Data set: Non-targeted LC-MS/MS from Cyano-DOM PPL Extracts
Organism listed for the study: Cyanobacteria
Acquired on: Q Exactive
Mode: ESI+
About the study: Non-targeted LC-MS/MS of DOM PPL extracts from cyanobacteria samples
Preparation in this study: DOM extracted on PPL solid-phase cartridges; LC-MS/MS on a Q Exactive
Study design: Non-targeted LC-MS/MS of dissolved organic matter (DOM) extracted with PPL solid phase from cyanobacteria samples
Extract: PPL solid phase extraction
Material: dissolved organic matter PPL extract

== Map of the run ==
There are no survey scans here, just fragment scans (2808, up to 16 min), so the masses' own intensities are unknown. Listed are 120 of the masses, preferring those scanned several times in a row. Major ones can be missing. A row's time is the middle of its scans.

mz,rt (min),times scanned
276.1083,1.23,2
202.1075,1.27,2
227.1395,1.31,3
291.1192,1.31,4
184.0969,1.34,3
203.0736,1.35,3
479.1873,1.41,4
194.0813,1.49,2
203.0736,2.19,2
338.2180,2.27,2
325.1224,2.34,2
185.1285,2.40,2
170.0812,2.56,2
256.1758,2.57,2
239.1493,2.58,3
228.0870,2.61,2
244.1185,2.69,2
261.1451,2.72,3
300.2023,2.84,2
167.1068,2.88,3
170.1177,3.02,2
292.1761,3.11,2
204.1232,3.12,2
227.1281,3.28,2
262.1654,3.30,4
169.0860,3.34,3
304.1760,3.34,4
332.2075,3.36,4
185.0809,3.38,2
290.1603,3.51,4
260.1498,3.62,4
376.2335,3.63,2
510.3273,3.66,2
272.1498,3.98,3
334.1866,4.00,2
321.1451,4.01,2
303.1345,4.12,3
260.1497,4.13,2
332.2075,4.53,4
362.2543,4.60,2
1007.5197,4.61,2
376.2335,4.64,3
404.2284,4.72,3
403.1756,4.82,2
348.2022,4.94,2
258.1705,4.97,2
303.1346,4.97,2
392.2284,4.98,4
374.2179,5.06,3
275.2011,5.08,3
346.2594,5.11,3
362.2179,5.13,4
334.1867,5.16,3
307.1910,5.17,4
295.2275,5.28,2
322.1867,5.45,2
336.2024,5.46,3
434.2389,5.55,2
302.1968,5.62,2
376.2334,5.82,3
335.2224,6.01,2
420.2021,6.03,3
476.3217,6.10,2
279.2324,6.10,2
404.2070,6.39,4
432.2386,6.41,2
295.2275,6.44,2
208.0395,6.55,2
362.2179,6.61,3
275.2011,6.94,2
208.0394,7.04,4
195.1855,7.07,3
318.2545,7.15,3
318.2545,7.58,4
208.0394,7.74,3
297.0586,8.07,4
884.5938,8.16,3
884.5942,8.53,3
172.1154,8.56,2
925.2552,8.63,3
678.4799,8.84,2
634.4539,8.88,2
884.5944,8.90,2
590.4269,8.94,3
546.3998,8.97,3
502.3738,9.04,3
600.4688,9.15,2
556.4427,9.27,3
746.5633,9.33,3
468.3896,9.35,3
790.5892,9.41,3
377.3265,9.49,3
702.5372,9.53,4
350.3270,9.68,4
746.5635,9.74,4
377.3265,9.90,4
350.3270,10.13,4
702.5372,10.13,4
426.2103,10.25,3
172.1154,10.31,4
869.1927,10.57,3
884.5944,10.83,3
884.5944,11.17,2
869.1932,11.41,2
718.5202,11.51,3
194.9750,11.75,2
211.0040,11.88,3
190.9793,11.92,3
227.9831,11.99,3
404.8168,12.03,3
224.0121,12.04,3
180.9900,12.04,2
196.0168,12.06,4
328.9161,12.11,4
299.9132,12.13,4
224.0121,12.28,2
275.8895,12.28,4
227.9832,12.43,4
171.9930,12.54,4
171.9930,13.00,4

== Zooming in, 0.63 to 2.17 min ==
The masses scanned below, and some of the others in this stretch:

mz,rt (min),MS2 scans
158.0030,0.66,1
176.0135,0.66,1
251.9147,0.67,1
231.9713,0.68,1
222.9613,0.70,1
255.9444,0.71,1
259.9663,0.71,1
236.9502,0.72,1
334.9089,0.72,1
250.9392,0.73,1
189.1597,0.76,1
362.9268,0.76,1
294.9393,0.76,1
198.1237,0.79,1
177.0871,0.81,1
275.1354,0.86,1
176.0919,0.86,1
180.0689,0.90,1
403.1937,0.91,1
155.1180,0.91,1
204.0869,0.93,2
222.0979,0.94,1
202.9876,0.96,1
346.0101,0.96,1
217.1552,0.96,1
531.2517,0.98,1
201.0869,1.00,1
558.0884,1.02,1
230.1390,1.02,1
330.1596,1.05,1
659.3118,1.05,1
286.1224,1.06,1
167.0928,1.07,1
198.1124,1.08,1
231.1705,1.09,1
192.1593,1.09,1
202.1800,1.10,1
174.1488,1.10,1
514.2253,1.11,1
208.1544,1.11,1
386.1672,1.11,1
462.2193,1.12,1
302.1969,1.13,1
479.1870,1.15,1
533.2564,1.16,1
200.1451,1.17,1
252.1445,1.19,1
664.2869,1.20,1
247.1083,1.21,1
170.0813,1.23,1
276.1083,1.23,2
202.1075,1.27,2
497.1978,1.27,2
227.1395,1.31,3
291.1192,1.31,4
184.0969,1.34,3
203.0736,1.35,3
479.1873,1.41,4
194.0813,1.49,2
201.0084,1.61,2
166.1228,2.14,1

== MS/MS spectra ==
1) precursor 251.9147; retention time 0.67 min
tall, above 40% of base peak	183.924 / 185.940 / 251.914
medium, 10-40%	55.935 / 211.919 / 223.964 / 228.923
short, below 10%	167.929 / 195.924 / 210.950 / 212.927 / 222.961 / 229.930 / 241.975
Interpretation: Likely inorganic or metal-containing ion. Confidence 0.80.

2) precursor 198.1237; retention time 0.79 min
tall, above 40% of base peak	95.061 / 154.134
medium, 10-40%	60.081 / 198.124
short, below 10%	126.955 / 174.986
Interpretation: The ion is C9H16N3O2+. Confidence 0.98.
Peak assignments:
  m/z 60.081 C3H10N+
  m/z 95.061 C5H7N2+
  m/z 154.134 C8H16N3+ (loss of CO2)
  m/z 198.124 C9H16N3O2+ (precursor)
Candidates for C9H15N3O2 [M+H]+, with the chance of each:
  Hercynine, C[N+](C)(C)C(Cc1cnc[nH]1)C(=O)[O-], p=33%
  something else, p=67%

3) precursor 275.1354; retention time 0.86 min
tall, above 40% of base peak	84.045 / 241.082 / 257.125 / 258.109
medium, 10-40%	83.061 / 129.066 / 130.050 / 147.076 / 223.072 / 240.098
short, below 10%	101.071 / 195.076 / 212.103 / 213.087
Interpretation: Tentatively H-Gln-Gln-OH, NC(=O)CCC(N)C(=O)NC(CCC(N)=O)C(=O)O or a related isomer (C10H18N4O5, [M+H]+). Confidence 0.50.
Peak assignments:
  m/z 83.061 C4H7N2+
  m/z 84.045 C4H6NO+
  m/z 101.071 C4H9N2O+
  m/z 129.066 C5H9N2O2+
  m/z 130.050 C5H8NO3+
  m/z 147.076 C5H11N2O3+
  m/z 195.076 C9H11N2O3+
  m/z 212.103 C9H14N3O3+ (loss of CH5NO2)
  m/z 213.087 C9H13N2O4+ (loss of CH6N2O)
  m/z 240.098 C10H14N3O4+ (loss of H2O + NH3)
  m/z 257.125 C10H17N4O4+ (loss of H2O)
  m/z 258.109 C10H16N3O5+ (loss of NH3)
Candidates for C10H18N4O5 [M+H]+, with the chance of each:
  H-Gln-Gln-OH, NC(=O)CCC(N)C(=O)NC(CCC(N)=O)C(=O)O, p=42%
  something else, p=58%

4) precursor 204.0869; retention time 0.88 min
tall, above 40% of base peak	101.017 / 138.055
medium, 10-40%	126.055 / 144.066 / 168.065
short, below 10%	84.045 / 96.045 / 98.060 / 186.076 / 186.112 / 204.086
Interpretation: The ion is C8H14NO5+. Confidence 1.00.
Peak assignments:
  m/z 84.045 C4H6NO+
  m/z 96.045 C5H6NO+
  m/z 98.060 C5H8NO+
  m/z 126.055 C6H8NO2+ (loss of C2H6O3)
  m/z 138.055 C7H8NO2+
  m/z 144.066 C6H10NO3+ (loss of C2H4O2)
  m/z 168.065 C8H10NO3+ (loss of 2 H2O)
  m/z 186.076 C8H12NO4+ (loss of H2O)
  m/z 204.086 C8H14NO5+ (precursor)

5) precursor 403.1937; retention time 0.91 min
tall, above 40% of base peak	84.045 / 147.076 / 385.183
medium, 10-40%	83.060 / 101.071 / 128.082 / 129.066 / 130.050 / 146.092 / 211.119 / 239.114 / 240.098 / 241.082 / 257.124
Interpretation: Tentatively Gln-Gln-Gln, NC(=O)CCC(N)C(=O)NC(CCC(N)=O)C(=O)NC(CCC(N)=O)C(=O)O or a related isomer (C15H26N6O7, [M+H]+). Confidence 0.52.
Peak assignments:
  m/z 83.060 C4H7N2+
  m/z 84.045 C4H6NO+
  m/z 101.071 C4H9N2O+
  m/z 128.082 C5H10N3O+
  m/z 129.066 C5H9N2O2+
  m/z 130.050 C5H8NO3+
  m/z 146.092 C5H12N3O2+
  m/z 147.076 C5H11N2O3+
  m/z 211.119 C9H15N4O2+
  m/z 239.114 C10H15N4O3+
  m/z 240.098 C10H14N3O4+
  m/z 241.082 C10H13N2O5+
  m/z 257.124 C10H17N4O4+
  m/z 385.183 C15H25N6O6+ (loss of H2O)
Candidates for C15H26N6O7 [M+H]+, with the chance of each:
  Gln-Gln-Gln, NC(=O)CCC(N)C(=O)NC(CCC(N)=O)C(=O)NC(CCC(N)=O)C(=O)O, p=38%
  something else, p=62%

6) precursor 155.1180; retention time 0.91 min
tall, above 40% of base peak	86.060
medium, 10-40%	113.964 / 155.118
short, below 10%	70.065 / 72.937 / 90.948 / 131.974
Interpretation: The ion is C8H15N2O+. Confidence 1.00.
Peak assignments:
  m/z 70.065 C4H8N+ (loss of C4H7NO)
  m/z 86.060 C4H8NO+ (loss of C4H7N)
  m/z 155.118 C8H15N2O+ (precursor)

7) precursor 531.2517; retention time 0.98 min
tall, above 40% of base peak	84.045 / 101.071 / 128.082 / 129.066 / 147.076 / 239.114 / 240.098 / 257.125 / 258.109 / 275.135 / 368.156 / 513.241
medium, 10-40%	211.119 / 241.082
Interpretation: Tentative formulas, best first: C19H39N4O13+ 0.88. If right, neutral C19H38N4O13, [M+H]+. Under C19H39N4O13+: fragments: 513.241 C19H37N4O12+, 368.156 C14H26NO10+, 275.135 C10H19N4O5+, 258.109 C10H16N3O5+, 257.125 C10H17N4O4+, 241.082 C10H13N2O5+, 240.098 C10H14N3O4+, 239.114 C10H15N4O3+, 147.076 C5H11N2O3+, 129.066 C5H9N2O2+, 128.082 C5H10N3O+, 101.071 C4H9N2O+, 84.045 C4H6NO+. Precursor loses H2O to 513.241.

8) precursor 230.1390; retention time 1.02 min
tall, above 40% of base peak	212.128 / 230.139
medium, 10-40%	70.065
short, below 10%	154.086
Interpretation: Likely formula C11H19NO4 ([M+H]+, ion C11H20NO4+). Confidence 0.89.
Peak assignments:
  m/z 70.065 C4H8N+
  m/z 154.086 C8H12NO2+ (loss of C3H8O2)
  m/z 212.128 C11H18NO3+ (loss of H2O)
  m/z 230.139 C11H20NO4+ (precursor)

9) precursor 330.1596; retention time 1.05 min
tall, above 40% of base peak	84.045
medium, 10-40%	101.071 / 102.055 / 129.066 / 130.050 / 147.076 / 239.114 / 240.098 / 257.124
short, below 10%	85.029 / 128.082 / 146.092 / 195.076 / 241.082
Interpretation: Tentative formulas, best first: C13H24N5O3S+ 0.51. If right, neutral C13H23N5O3S, [M+H]+. Under C13H24N5O3S+: assigned product ions: 239.114 C10H15N4O3+, 195.076 C9H11N2O3+, 147.076 C5H11N2O3+, 146.092 C5H12N3O2+, 130.050 C5H8NO3+, 129.066 C5H9N2O2+, 128.082 C5H10N3O+, 102.055 C4H8NO2+, 101.071 C4H9N2O+, 85.029 C4H5O2+, 84.045 C4H6NO+.

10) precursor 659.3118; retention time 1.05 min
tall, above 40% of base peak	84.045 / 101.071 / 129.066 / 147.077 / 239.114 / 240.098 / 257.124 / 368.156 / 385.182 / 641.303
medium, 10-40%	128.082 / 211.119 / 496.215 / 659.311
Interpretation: Tentative composition C25H43N10O11+. Confidence 0.65.
Peak assignments:
  m/z 84.045 C4H6NO+
  m/z 101.071 C4H9N2O+
  m/z 128.082 C5H10N3O+
  m/z 129.066 C5H9N2O2+
  m/z 147.077 C5H11N2O3+
  m/z 239.114 C10H15N4O3+
  m/z 240.098 C10H14N3O4+
  m/z 496.215 C20H30N7O8+
  m/z 641.303 C25H41N10O10+ (loss of H2O)
  m/z 659.311 C25H43N10O11+ (precursor)
Candidates for C25H42N10O11 [M+H]+, with the chance of each:
  NC(=O)CCC(N)C(=O)NC(CCC(N)=O)C(=O)NC(CCC(N)=O)C(=O)NC(CCC(N)=O)C(=O)NC(CCC(N)=O)C(=O)O, p=20%
  CC(NC(=O)CNC(=O)C(C)NC(=O)CNC(=O)C(C)NC(=O)CNC(=O)C(C)NC(=O)CNC(=O)C(C)NC(=O)CN)C(=O)O, p=19%
  CC(NC(=O)C(N)CCC(N)=O)C(=O)NCC(=O)NC(CCC(N)=O)C(=O)NC(CCC(N)=O)C(=O)NC(CCC(N)=O)C(=O)O (in silico), p=4%
  something else, p=57%

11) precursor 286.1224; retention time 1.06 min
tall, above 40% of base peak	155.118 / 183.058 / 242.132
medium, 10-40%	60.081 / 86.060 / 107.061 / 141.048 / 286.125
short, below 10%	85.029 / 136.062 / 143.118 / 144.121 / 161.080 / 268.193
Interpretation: Tentative composition C12H20N3O3S+. Confidence 0.86.
Peak assignments:
  m/z 60.081 C3H10N+
  m/z 85.029 C4H5O2+
  m/z 86.060 C4H8NO+
  m/z 107.061 C6H7N2+
  m/z 141.048 C6H9N2S+
  m/z 143.118 C7H15N2O+
  m/z 155.118 C8H15N2O+
  m/z 183.058 C8H11N2OS+
  m/z 242.132 C11H20N3OS+ (loss of CO2)
  m/z 286.125 C12H20N3O3S+ (precursor)

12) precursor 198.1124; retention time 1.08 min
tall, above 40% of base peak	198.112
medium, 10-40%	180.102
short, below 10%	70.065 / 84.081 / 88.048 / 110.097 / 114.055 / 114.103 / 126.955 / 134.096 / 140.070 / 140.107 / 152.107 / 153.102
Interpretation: Tentative composition C10H16NO3+. Confidence 0.77.
Peak assignments:
  m/z 70.065 C4H8N+
  m/z 84.081 C5H10N+
  m/z 110.097 C7H12N+ (loss of C3H4O3)
  m/z 114.055 C5H8NO2+ (loss of C5H8O)
  m/z 134.096 C9H12N+ (loss of CH2O2 + H2O)
  m/z 140.070 C7H10NO2+ (loss of C3H6O)
  m/z 140.107 C8H14NO+ (loss of C2H2O2)
  m/z 152.107 C9H14NO+ (loss of CH2O2)
  m/z 180.102 C10H14NO2+ (loss of H2O)
  m/z 198.112 C10H16NO3+ (precursor)
Candidates for C10H15NO3 [M+H]+, with the chance of each:
  1-[(Z)-4-oxopent-2-en-2-yl]pyrrolidine-2-carboxylic acid, CC(=O)C=C(C)N1CCCC1C(=O)O, p=10%
  something else, p=90%

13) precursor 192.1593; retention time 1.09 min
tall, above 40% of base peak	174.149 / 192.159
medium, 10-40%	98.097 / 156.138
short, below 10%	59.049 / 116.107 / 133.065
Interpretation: Neutral formula C9H21NO3 ([M+H]+); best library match Triisopropanolamine, SMILES CC(O)CN(CC(C)O)CC(C)O. A positional isomer or stereoisomer could give the same spectrum.
Peak assignments:
  m/z 59.049 C3H7O+
  m/z 98.097 C6H12N+
  m/z 116.107 C6H14NO+ (loss of C3H8O2)
  m/z 156.138 C9H18NO+ (loss of 2 H2O)
  m/z 174.149 C9H20NO2+ (loss of H2O)
  m/z 192.159 C9H22NO3+ (precursor)

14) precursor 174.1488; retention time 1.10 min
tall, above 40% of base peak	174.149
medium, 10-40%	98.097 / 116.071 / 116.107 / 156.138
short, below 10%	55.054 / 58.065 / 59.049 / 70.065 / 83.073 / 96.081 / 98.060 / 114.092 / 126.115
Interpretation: Elutes with scan 13, and together they fit one molecule, C9H21NO3, as [M+H]+ there and [M+H-H2O]+ here. The ion is then C9H20NO2+.
Peak assignments:
  m/z 55.054 C4H7+
  m/z 58.065 C3H8N+
  m/z 59.049 C3H7O+
  m/z 70.065 C4H8N+
  m/z 96.081 C6H10N+
  m/z 98.097 C6H12N+ (loss of C3H8O2)
  m/z 114.092 C6H12NO+ (loss of C3H8O)
  m/z 116.071 C5H10NO2+ (loss of C4H10)
  m/z 116.107 C6H14NO+ (loss of C3H6O)
  m/z 156.138 C9H18NO+ (loss of H2O)
  m/z 174.149 C9H20NO2+ (precursor)

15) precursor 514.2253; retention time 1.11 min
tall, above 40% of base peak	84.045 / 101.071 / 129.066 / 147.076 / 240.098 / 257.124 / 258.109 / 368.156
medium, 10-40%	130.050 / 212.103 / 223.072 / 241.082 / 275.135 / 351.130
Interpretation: Likely formula C20H31N7O9 ([M+H]+, ion C20H32N7O9+). Confidence 0.75.
Peak assignments:
  m/z 84.045 C4H6NO+
  m/z 101.071 C4H9N2O+
  m/z 129.066 C5H9N2O2+
  m/z 130.050 C5H8NO3+
  m/z 147.076 C5H11N2O3+
  m/z 212.103 C9H14N3O3+
  m/z 223.072 C10H11N2O4+
  m/z 240.098 C10H14N3O4+
  m/z 241.082 C10H13N2O5+
  m/z 257.124 C10H17N4O4+
  m/z 258.109 C10H16N3O5+
  m/z 275.135 C10H19N4O5+
  m/z 351.130 C15H19N4O6+
  m/z 368.156 C15H22N5O6+
Candidates for C20H31N7O9 [M+H]+, with the chance of each:
  NC(=O)CCC(NC(=O)C(CCC(N)=O)NC(=O)C(CCC(N)=O)NC(=O)C1CCC(=O)N1)C(=O)O (in silico), p=13%
  something else, p=87%

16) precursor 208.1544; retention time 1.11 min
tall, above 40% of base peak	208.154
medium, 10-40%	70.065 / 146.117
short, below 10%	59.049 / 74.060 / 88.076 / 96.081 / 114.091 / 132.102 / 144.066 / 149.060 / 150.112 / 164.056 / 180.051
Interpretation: The ion is C9H22NO4+. Confidence 1.00.
Peak assignments:
  m/z 59.049 C3H7O+
  m/z 70.065 C4H8N+
  m/z 74.060 C3H8NO+
  m/z 88.076 C4H10NO+
  m/z 96.081 C6H10N+
  m/z 114.091 C6H12NO+
  m/z 132.102 C6H14NO2+ (loss of C3H8O2)
  m/z 146.117 C7H16NO2+ (loss of C2H6O2)
  m/z 150.112 C6H16NO3+ (loss of C3H6O)
  m/z 208.154 C9H22NO4+ (precursor)
Candidates for C9H22NO4 [M]+, with the chance of each:
  tris(2-hydroxyethyl)-(2-hydroxypropyl)azanium, CC(O)C[N+](CCO)(CCO)CCO, p=19%
  something else, p=81%

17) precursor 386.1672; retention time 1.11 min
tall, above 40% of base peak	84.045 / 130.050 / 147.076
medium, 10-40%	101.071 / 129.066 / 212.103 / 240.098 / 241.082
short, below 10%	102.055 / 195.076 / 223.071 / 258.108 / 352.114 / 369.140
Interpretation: Tentatively NC(=O)CCC(NC(=O)C(CCC(N)=O)NC(=O)C1CCC(=O)N1)C(=O)O or a related isomer (C15H23N5O7, [M+H]+). Confidence 0.51.
Peak assignments:
  m/z 84.045 C4H6NO+
  m/z 101.071 C4H9N2O+
  m/z 102.055 C4H8NO2+
  m/z 129.066 C5H9N2O2+
  m/z 130.050 C5H8NO3+
  m/z 147.076 C5H11N2O3+
  m/z 195.076 C9H11N2O3+
  m/z 212.103 C9H14N3O3+
  m/z 223.071 C10H11N2O4+
  m/z 240.098 C10H14N3O4+
  m/z 241.082 C10H13N2O5+
  m/z 258.108 C10H16N3O5+
  m/z 369.140 C15H21N4O7+ (loss of NH3)
Candidates, with the chance of each:
  NC(=O)CCC(NC(=O)C(CCC(N)=O)NC(=O)C1CCC(=O)N1)C(=O)O as [M+H]+, p=18%
  Glu-Gln-Gln, NC(=O)CCC(NC(=O)C(CCC(N)=O)NC(=O)C(N)CCC(=O)O)C(=O)O as [M+H-H2O]+, p=3%
  something else, p=79%

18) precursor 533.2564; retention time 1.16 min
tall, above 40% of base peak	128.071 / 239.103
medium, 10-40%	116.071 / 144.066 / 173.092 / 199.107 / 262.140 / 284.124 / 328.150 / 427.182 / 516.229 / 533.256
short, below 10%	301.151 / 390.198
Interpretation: Likely formula C21H36N6O10 ([M+H]+, ion C21H37N6O10+). Confidence 0.75.
Peak assignments:
  m/z 116.071 C5H10NO2+
  m/z 128.071 C6H10NO2+
  m/z 144.066 C6H10NO3+
  m/z 173.092 C7H13N2O3+
  m/z 199.107 C9H15N2O3+
  m/z 239.103 C11H15N2O4+
  m/z 262.140 C10H20N3O5+
  m/z 284.124 C12H18N3O5+
  m/z 328.150 C14H22N3O6+
  m/z 390.198 C15H28N5O7+
  m/z 427.182 C18H27N4O8+
  m/z 516.229 C21H34N5O10+ (loss of NH3)
  m/z 533.256 C21H37N6O10+ (precursor)

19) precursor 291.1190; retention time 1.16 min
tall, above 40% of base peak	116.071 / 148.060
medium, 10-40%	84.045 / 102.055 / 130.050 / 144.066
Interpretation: Tentatively CC(O)C(=O)NC(C)C(=O)NC(CCC(=O)O)C(=O)O or a related isomer (C11H18N2O7, [M+H]+). Confidence 0.69.
Peak assignments:
  m/z 84.045 C4H6NO+
  m/z 102.055 C4H8NO2+
  m/z 116.071 C5H10NO2+
  m/z 130.050 C5H8NO3+
  m/z 144.066 C6H10NO3+
  m/z 148.060 C5H10NO4+

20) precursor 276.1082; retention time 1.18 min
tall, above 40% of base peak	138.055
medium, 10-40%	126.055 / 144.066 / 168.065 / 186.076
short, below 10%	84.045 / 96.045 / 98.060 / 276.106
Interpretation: The ion is C11H18NO7+. Confidence 1.00.
Peak assignments:
  m/z 84.045 C4H6NO+
  m/z 96.045 C5H6NO+
  m/z 98.060 C5H8NO+
  m/z 126.055 C6H8NO2+
  m/z 138.055 C7H8NO2+
  m/z 144.066 C6H10NO3+
  m/z 168.065 C8H10NO3+
  m/z 186.076 C8H12NO4+ (loss of C3H6O3)
  m/z 276.106 C11H18NO7+ (precursor)

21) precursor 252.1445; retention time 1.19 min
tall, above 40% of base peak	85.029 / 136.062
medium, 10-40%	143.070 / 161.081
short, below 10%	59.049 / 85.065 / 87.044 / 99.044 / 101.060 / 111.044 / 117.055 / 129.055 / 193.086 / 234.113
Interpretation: Likely formula C10H18O6 ([M+NH4]+, ion C10H22NO6+).

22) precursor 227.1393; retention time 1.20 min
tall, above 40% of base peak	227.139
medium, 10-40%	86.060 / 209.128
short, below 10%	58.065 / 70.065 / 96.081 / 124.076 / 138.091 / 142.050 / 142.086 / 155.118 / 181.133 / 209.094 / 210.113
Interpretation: The ion is C11H19N2O3+. Confidence 0.99.
Peak assignments:
  m/z 58.065 C3H8N+
  m/z 70.065 C4H8N+
  m/z 86.060 C4H8NO+
  m/z 96.081 C6H10N+
  m/z 124.076 C7H10NO+
  m/z 138.091 C8H12NO+ (loss of C3H7NO2)
  m/z 142.050 C6H8NO3+ (loss of C5H11N)
  m/z 142.086 C7H12NO2+ (loss of C4H7NO)
  m/z 155.118 C8H15N2O+ (loss of C3H4O2)
  m/z 181.133 C10H17N2O+ (loss of CH2O2)
  m/z 209.128 C11H17N2O2+ (loss of H2O)
  m/z 210.113 C11H16NO3+ (loss of NH3)
  m/z 227.139 C11H19N2O3+ (precursor)

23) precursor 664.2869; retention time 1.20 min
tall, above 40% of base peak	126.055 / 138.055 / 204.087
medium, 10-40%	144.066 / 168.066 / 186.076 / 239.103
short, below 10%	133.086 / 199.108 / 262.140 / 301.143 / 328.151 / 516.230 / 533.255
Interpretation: Tentative formulas, best first: C35H42N3O10+ 0.08. Small ions: 168.066 C8H10NO3+, 144.066 C6H10NO3+, 138.055 C7H8NO2+, 133.086 C6H13O3+, 126.055 C6H8NO2+.

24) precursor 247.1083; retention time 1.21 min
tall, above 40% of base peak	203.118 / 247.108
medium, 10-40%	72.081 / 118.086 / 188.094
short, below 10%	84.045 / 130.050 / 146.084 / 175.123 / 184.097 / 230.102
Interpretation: Likely formula C13H14N2O3 ([M+H]+, ion C13H15N2O3+). Confidence 0.92.
Peak assignments:
  m/z 72.081 C4H10N+
  m/z 84.045 C4H6NO+
  m/z 130.050 C5H8NO3+
  m/z 146.084 C9H10N2+•
  m/z 175.123 C11H15N2+ (loss of C2O3)
  m/z 188.094 C11H12N2O+•
  m/z 203.118 C12H15N2O+ (loss of CO2)
  m/z 247.108 C13H15N2O3+ (precursor)
Candidates for C13H14N2O3 [M+H]+, with the chance of each:
  CCC1(O)C(=O)OCc2cn3cc(C)nc3cc21 (in silico), p=19%
  something else, p=81%

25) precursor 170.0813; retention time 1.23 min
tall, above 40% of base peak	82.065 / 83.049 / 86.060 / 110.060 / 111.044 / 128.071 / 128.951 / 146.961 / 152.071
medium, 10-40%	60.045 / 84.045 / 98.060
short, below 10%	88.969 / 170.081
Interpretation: The ion is C8H12NO3+. Confidence 1.00.
Peak assignments:
  m/z 60.045 C2H6NO+
  m/z 82.065 C5H8N+ (loss of C3H4O3)
  m/z 83.049 C5H7O+ (loss of C3H5NO2)
  m/z 84.045 C4H6NO+ (loss of C4H6O2)
  m/z 86.060 C4H8NO+ (loss of C4H4O2)
  m/z 98.060 C5H8NO+ (loss of C3H4O2)
  m/z 110.060 C6H8NO+ (loss of C2H4O2)
  m/z 111.044 C6H7O2+ (loss of C2H5NO)
  m/z 128.071 C6H10NO2+ (loss of C2H2O)
  m/z 152.071 C8H10NO2+ (loss of H2O)
  m/z 170.081 C8H12NO3+ (precursor)

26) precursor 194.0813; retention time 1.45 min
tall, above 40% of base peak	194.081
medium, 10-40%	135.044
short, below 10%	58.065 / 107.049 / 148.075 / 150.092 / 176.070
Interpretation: The ion is C10H12NO3+. Confidence 0.99.
Peak assignments:
  m/z 58.065 C3H8N+
  m/z 107.049 C7H7O+ (loss of C3H5NO2)
  m/z 135.044 C8H7O2+ (loss of C2H5NO)
  m/z 148.075 C9H10NO+ (loss of CH2O2)
  m/z 150.092 C9H12NO+ (loss of CO2)
  m/z 176.070 C10H10NO2+ (loss of H2O)
  m/z 194.081 C10H12NO3+ (precursor)
Candidates for C10H11NO3 [M+H]+, with the chance of each:
  Phenylacetylglycine, O=C(O)CNC(=O)Cc1ccccc1, p=22%
  something else, p=78%

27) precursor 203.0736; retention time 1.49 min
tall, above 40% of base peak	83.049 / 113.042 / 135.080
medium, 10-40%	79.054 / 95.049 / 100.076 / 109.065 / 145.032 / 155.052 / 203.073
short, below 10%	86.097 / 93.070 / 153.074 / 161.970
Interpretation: Small ions: 109.065 C7H9O+, 95.049 C6H7O+, 93.070 C7H9+, 83.049 C5H7O+, 79.054 C6H7+.

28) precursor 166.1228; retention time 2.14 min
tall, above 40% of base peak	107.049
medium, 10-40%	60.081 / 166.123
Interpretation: The ion is C10H16NO+. Confidence 1.00.
Peak assignments:
  m/z 60.081 C3H10N+
  m/z 107.049 C7H7O+ (loss of C3H9N)
  m/z 166.123 C10H16NO+ (precursor)

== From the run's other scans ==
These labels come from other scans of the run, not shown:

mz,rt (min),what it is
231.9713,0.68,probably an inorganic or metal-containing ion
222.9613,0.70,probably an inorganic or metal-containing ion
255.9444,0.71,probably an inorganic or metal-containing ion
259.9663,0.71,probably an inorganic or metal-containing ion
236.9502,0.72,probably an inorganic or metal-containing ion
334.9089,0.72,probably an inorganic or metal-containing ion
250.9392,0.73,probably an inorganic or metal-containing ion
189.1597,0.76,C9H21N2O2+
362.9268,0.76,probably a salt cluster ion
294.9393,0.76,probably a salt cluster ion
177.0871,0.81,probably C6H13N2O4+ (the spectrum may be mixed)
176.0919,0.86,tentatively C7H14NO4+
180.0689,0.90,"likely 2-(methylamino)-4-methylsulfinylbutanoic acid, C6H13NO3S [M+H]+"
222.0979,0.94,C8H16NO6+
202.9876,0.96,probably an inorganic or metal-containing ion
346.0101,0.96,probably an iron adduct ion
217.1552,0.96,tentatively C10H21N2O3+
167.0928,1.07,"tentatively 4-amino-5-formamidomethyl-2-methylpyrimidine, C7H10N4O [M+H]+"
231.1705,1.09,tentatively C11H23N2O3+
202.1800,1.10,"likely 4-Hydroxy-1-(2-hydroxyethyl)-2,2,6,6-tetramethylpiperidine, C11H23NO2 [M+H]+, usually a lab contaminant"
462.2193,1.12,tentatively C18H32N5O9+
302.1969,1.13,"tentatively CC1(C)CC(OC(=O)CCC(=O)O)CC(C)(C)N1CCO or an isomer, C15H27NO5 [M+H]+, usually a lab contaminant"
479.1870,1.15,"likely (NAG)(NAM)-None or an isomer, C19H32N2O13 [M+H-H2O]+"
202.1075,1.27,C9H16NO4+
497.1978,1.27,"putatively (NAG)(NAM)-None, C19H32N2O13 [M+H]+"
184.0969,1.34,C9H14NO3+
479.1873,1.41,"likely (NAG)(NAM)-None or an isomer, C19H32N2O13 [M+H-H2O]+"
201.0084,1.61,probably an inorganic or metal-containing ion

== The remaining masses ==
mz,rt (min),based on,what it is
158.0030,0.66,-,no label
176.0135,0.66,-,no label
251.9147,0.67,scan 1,probably an inorganic or metal-containing ion
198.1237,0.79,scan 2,C9H16N3O2+
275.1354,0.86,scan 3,"tentatively H-Gln-Gln-OH or an isomer, C10H18N4O5 [M+H]+"
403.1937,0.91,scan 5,"tentatively Gln-Gln-Gln or an isomer, C15H26N6O7 [M+H]+"
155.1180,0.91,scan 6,C8H15N2O+
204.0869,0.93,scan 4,C8H14NO5+
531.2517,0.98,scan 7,no label
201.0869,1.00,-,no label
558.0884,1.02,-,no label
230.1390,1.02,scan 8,probably C11H19NO4 [M+H]+
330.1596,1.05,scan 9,no label
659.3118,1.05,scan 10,tentatively C25H43N10O11+
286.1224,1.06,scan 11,tentatively C12H20N3O3S+
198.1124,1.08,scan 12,tentatively C10H16NO3+
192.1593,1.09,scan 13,"putatively Triisopropanolamine, C9H21NO3 [M+H]+, usually a lab contaminant"
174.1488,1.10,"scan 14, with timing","probably [M+H-H2O]+ of the molecule that gives 192.1593 (putatively Triisopropanolamine), usually a lab contaminant"
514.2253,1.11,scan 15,probably C20H31N7O9 [M+H]+
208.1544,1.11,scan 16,C9H22NO4+
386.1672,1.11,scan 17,"tentatively NC(=O)CCC(NC(=O)C(CCC(N)=O)NC(=O)C1CCC(=O)N1)C(=O)O or an isomer, C15H23N5O7 [M+H]+"
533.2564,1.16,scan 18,probably C21H36N6O10 [M+H]+
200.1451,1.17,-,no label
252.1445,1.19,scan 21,probably C10H18O6 [M+NH4]+
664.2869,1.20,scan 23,no label
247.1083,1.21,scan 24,probably C13H14N2O3 [M+H]+
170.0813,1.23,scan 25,C8H12NO3+
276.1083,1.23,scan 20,C11H18NO7+
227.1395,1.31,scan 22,C11H19N2O3+
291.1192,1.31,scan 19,"tentatively CC(O)C(=O)NC(C)C(=O)NC(CCC(=O)O)C(=O)O or an isomer, C11H18N2O7 [M+H]+"
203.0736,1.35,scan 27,no label
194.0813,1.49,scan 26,C10H12NO3+
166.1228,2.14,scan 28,C10H16NO+

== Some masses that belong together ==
- At 1.09 min, 2 masses probably come from one molecule, putatively Triisopropanolamine (C9H21NO3), usually a lab contaminant: 192.1593 [M+H]+ and 174.1488 [M+H-H2O]+.